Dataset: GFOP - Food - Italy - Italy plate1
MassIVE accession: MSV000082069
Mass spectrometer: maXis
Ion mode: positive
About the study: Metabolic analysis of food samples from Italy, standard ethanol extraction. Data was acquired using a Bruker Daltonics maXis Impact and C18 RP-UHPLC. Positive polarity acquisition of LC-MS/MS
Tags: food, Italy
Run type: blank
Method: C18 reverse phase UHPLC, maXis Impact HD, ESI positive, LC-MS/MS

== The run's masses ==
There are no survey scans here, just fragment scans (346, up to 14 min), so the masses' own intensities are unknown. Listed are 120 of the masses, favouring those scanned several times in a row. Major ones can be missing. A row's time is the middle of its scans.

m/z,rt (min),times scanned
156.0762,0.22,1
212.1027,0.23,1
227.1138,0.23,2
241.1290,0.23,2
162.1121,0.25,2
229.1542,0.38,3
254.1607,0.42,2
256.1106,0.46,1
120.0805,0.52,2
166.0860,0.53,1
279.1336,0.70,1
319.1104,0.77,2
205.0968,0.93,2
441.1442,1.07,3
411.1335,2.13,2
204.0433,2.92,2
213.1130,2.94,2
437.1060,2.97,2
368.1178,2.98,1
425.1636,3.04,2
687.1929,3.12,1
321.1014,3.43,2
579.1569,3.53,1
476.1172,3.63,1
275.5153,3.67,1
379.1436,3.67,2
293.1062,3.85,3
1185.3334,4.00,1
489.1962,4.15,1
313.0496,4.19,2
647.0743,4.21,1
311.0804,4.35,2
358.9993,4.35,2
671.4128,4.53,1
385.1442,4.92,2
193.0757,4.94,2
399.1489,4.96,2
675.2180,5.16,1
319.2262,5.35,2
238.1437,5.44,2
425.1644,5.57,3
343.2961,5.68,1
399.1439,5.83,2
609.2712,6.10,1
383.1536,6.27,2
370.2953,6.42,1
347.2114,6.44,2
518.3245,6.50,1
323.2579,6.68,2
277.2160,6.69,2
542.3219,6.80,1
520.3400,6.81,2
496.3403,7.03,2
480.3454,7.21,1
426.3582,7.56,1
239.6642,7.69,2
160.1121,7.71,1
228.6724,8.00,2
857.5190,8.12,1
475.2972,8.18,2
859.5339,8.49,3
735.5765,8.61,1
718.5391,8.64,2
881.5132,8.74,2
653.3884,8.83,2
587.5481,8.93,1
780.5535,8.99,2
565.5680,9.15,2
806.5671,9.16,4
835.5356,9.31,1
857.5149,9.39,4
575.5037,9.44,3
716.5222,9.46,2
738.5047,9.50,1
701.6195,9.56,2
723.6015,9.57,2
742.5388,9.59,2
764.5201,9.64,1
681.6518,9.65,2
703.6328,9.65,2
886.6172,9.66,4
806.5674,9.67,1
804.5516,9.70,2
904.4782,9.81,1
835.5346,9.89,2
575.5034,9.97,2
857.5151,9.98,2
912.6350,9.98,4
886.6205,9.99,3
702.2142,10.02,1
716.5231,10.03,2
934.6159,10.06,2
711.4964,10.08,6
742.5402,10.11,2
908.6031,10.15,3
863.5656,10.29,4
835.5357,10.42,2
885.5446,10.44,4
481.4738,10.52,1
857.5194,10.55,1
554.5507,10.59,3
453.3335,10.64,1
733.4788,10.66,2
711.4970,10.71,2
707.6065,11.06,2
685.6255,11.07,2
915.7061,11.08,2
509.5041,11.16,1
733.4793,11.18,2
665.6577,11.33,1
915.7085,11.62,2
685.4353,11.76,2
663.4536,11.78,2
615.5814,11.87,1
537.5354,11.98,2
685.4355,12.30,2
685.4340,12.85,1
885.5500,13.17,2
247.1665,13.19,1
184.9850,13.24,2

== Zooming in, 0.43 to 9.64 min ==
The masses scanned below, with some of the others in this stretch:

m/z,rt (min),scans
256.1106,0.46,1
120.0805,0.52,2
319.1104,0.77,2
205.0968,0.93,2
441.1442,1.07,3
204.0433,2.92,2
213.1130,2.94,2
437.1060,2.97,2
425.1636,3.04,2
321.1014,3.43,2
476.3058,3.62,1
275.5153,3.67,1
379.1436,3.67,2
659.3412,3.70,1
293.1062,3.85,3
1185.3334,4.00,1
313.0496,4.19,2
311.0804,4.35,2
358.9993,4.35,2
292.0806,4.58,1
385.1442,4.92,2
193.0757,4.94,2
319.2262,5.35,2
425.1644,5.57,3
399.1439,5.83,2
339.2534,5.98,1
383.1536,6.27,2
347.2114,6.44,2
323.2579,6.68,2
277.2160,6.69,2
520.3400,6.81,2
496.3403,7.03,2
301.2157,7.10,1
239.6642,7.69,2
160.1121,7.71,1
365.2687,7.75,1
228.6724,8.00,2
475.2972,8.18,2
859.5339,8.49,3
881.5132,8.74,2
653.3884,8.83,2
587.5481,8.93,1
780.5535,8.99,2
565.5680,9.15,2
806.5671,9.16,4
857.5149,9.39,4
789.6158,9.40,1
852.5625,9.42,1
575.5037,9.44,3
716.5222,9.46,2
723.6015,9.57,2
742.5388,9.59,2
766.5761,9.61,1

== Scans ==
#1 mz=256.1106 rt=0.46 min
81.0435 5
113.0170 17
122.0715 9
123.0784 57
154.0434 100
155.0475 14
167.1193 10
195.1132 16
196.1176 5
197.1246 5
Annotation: Ranked ion formulas (unconfirmed): C11H18N3O2S+ 0.40.

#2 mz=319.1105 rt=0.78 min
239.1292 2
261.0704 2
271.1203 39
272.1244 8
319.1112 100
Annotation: Ranked ion formulas (unconfirmed): C16H19N2O3S+ 0.46.

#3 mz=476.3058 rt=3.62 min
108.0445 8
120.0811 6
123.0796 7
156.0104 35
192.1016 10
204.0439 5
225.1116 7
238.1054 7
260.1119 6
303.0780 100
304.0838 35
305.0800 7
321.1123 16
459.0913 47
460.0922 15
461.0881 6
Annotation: By mass alone: 120.0811 C8H10N+, 108.0445 C6H6NO+.

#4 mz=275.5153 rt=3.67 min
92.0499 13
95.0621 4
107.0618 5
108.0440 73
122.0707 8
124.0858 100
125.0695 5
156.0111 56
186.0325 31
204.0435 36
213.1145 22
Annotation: Not annotated.

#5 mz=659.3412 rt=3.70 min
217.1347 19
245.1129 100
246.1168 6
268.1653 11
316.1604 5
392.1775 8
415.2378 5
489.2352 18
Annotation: Likely CC(NC(=O)C(N)C(C)C)C(=O)N1CCCC1C(=O)NC(Cc1ccccc1)C(=O)N1CCCC1C(=O)NC(CCC(=O)O)C(=O)O or a close isomer (C32H46N6O9, [M+H]+). Estimated probability 0.79. Likely class: Carboxylic acids and derivatives.

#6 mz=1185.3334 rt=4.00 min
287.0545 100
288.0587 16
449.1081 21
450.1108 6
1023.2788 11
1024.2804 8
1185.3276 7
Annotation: Losses from the precursor: C6H10O5 to 1023.2788. Tentatively COc1cc(C=CC(=O)OCC2OC(Oc3cc4c(OC5OC(CO)C(O)C(O)C5O)cc(O)cc4[o+]c3-c3ccc(O)c(O)c3)C(OC3OC(CO)C(O)C(O)C3OC(=O)C=Cc3cc(OC)c(O)c(OC)c3)C(O)C2O)cc(OC)c1O or a related isomer (C55H61O29, [M]+). Estimated probability 0.52.

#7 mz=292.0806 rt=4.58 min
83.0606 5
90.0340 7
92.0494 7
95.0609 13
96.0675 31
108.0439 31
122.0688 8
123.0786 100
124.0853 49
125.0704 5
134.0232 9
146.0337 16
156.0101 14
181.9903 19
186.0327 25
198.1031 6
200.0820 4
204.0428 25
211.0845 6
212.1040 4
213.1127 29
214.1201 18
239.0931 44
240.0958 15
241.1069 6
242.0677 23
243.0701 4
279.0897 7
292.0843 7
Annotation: By mass alone: 95.0609 C5H7N2+, 92.0494 C6H6N+, 90.0340 C6H4N+, 83.0606 C4H7N2+.

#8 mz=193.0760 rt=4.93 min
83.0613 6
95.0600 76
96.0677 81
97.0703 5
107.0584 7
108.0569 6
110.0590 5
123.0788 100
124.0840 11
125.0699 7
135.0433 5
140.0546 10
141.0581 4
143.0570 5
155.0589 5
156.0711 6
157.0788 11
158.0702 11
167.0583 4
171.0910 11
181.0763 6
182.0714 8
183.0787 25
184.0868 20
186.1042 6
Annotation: No annotation.

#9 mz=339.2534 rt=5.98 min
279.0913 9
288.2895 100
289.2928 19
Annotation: Tentative composition C20H35O4+. This scan alone may not settle the call. Much of the strong signal is not assigned to this ion.

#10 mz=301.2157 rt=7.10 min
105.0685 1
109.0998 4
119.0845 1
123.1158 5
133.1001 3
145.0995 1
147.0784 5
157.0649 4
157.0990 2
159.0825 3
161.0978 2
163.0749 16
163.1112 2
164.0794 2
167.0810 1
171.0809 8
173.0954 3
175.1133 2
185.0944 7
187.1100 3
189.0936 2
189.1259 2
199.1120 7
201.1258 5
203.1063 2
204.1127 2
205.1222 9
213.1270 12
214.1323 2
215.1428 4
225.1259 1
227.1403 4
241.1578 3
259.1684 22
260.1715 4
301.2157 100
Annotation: Losses from the precursor: C3H6 to 259.1684. Tentatively Sugiol, CC(C)c1cc2c(cc1O)C1(C)CCCC(C)(C)C1CC2=O or a related isomer (C20H28O2, [M+H]+). Estimated probability 0.63. Likely class: Prenol lipids.
Ranked candidates for C20H28O2 [M+H]+: Sugiol, CC(C)c1cc2c(cc1O)C1(C)CCCC(C)(C)C1CC2=O 23% | CC(C)c1cc2c(cc1O)C(=O)CC1C(C)(C)CCCC21C 10% | CC(C)c1c(O)ccc2c1CC(=O)C1C(C)(C)CCCC21C 7% | none of these 60%

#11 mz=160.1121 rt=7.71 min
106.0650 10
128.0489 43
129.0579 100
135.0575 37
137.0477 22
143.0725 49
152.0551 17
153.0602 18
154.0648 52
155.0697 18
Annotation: Tentative composition C11H14N+. Much of the strong signal is not assigned to this ion.

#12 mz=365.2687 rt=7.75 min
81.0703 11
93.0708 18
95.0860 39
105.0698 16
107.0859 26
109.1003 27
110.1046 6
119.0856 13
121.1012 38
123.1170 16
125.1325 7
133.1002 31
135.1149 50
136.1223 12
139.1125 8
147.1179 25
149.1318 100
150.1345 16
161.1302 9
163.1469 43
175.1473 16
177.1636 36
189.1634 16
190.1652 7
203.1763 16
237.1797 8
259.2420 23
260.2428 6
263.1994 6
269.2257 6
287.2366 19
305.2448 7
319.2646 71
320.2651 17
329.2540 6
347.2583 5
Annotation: Losses from the precursor: CH2O2 to 319.2646. C22H37O4+; most likely C22H36O4 as [M+H]+. No structure assigned. Estimated probability 0.85.

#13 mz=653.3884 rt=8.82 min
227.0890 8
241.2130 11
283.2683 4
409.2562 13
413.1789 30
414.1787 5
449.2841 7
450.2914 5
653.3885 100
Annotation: Assigned product ions: 449.2841 C24H42NaO6+, 227.0890 C9H16NaO5+. C33H58NaO11+; most likely C33H58O11 as [M+Na]+. No structure assigned. Estimated probability 0.89. Likely class: Carboxylic acids and derivatives.

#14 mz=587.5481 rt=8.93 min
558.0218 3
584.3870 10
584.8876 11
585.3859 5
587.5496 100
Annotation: Composition C36H72N2NaO2+; not identified further. This ion alone may not settle the call.

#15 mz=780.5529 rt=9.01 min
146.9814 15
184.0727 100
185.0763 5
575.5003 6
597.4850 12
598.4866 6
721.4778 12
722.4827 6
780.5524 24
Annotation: Losses from the precursor: C3H9N to 721.4778. Assigned product ions: 721.4778 C39H71NaO8P+, 146.9814 C2H5NaO4P+. Tentative composition C42H80NNaO8P+. Estimated probability 0.62. Likely class: Glycerophospholipids.

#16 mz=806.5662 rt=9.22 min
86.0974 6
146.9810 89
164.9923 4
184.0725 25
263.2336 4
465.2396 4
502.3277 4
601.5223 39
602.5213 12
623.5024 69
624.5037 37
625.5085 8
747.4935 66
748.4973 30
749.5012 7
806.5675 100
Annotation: Losses from the precursor: C3H9N to 747.4935. Fragments: 747.4935 C41H73NaO8P+, 465.2396 C23H39NaO6P+, 263.2336 C16H32NaO+, 146.9810 C2H5NaO4P+. Tentative composition C44H82NNaO8P+. Estimated probability 0.74. Likely class: Glycerophospholipids.

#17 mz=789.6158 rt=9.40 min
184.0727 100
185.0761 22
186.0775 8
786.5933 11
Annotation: A weak lead: PC 36:1, C44H86NO8P, [M+H]+. The selected precursor is its M+1 isotope peak. Estimated probability 0.54.

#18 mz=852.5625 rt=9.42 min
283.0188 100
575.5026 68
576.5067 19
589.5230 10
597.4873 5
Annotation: Tentative composition C43H83NO13P+.

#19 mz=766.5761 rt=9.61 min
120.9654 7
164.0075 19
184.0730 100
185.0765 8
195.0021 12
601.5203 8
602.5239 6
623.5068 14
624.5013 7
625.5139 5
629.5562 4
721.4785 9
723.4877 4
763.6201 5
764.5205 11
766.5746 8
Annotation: Peaks explained: 602.5239 C35H73NO4P+, 184.0730 C5H15NO4P+. Lipid: PC O-36:5 (C44H80NO7P, [M+H]+).

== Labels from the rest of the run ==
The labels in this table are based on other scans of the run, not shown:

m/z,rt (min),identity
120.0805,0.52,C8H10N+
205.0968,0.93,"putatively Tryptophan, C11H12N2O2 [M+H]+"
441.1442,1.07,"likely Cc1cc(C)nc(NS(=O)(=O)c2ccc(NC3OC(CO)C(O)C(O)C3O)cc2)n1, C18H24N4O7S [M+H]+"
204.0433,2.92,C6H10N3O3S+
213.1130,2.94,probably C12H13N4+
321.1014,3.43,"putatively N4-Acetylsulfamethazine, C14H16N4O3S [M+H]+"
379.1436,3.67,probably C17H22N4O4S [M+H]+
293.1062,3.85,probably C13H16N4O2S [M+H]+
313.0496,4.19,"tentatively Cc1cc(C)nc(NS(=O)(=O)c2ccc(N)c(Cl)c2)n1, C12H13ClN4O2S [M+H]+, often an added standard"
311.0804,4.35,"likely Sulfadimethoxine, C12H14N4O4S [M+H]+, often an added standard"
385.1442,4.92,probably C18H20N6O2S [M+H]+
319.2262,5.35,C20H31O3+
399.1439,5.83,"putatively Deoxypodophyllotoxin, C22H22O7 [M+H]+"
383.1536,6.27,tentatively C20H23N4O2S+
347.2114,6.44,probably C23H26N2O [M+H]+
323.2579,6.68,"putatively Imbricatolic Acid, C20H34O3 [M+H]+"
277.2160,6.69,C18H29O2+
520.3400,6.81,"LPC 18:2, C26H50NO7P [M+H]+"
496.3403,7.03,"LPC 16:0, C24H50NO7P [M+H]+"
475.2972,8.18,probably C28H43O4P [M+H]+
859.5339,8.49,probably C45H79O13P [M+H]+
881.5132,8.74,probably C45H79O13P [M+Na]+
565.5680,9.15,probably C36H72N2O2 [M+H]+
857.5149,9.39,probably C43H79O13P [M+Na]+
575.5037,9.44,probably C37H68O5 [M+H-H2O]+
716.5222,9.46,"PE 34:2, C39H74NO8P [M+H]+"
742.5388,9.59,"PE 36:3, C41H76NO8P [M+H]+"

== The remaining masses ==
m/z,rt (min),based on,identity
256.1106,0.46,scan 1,unknown
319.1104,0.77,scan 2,unknown
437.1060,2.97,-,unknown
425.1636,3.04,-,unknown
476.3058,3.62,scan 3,unknown
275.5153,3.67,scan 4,unknown
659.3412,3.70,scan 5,"likely CC(NC(=O)C(N)C(C)C)C(=O)N1CCCC1C(=O)NC(Cc1ccccc1)C(=O)N1CCCC1C(=O)NC(CCC(=O)O)C(=O)O or an isomer, C32H46N6O9 [M+H]+"
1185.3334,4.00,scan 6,"tentatively COc1cc(C=CC(=O)OCC2OC(Oc3cc4c(OC5OC(CO)C(O)C(O)C5O)cc(O)cc4[o+]c3-c3ccc(O)c(O)c3)C(OC3OC(CO)C(O)C(O)C3OC(=O)C=Cc3cc(OC)c(O)c(OC)c3)C(O)C2O)cc(OC)c1O or an isomer, C55H61O29 [M]+"
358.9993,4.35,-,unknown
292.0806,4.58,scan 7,unknown
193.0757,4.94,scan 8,unknown
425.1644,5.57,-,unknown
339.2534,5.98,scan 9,tentatively C20H35O4+ (the spectrum may be mixed)
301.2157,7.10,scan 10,"tentatively Sugiol or an isomer, C20H28O2 [M+H]+"
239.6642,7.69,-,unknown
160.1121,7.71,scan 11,tentatively C11H14N+ (the spectrum may be mixed)
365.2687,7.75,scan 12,probably C22H36O4 [M+H]+
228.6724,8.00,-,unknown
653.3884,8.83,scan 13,probably C33H58O11 [M+Na]+
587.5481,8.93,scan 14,probably C36H72N2NaO2+
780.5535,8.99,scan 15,tentatively C42H80NNaO8P+
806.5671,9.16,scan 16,tentatively C44H82NNaO8P+
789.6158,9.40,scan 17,perhaps an isotope peak of C44H87NO8P+
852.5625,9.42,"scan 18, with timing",probably [M+NH4]+ of the molecule that gives 857.5149 (C43H79O13P)
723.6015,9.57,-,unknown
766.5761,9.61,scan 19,"PC O-36:5, C44H80NO7P [M+H]+"

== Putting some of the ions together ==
- At 9.39 min, 2 masses probably come from one molecule, C43H79O13P: 857.5149 [M+Na]+ and 852.5625 [M+NH4]+.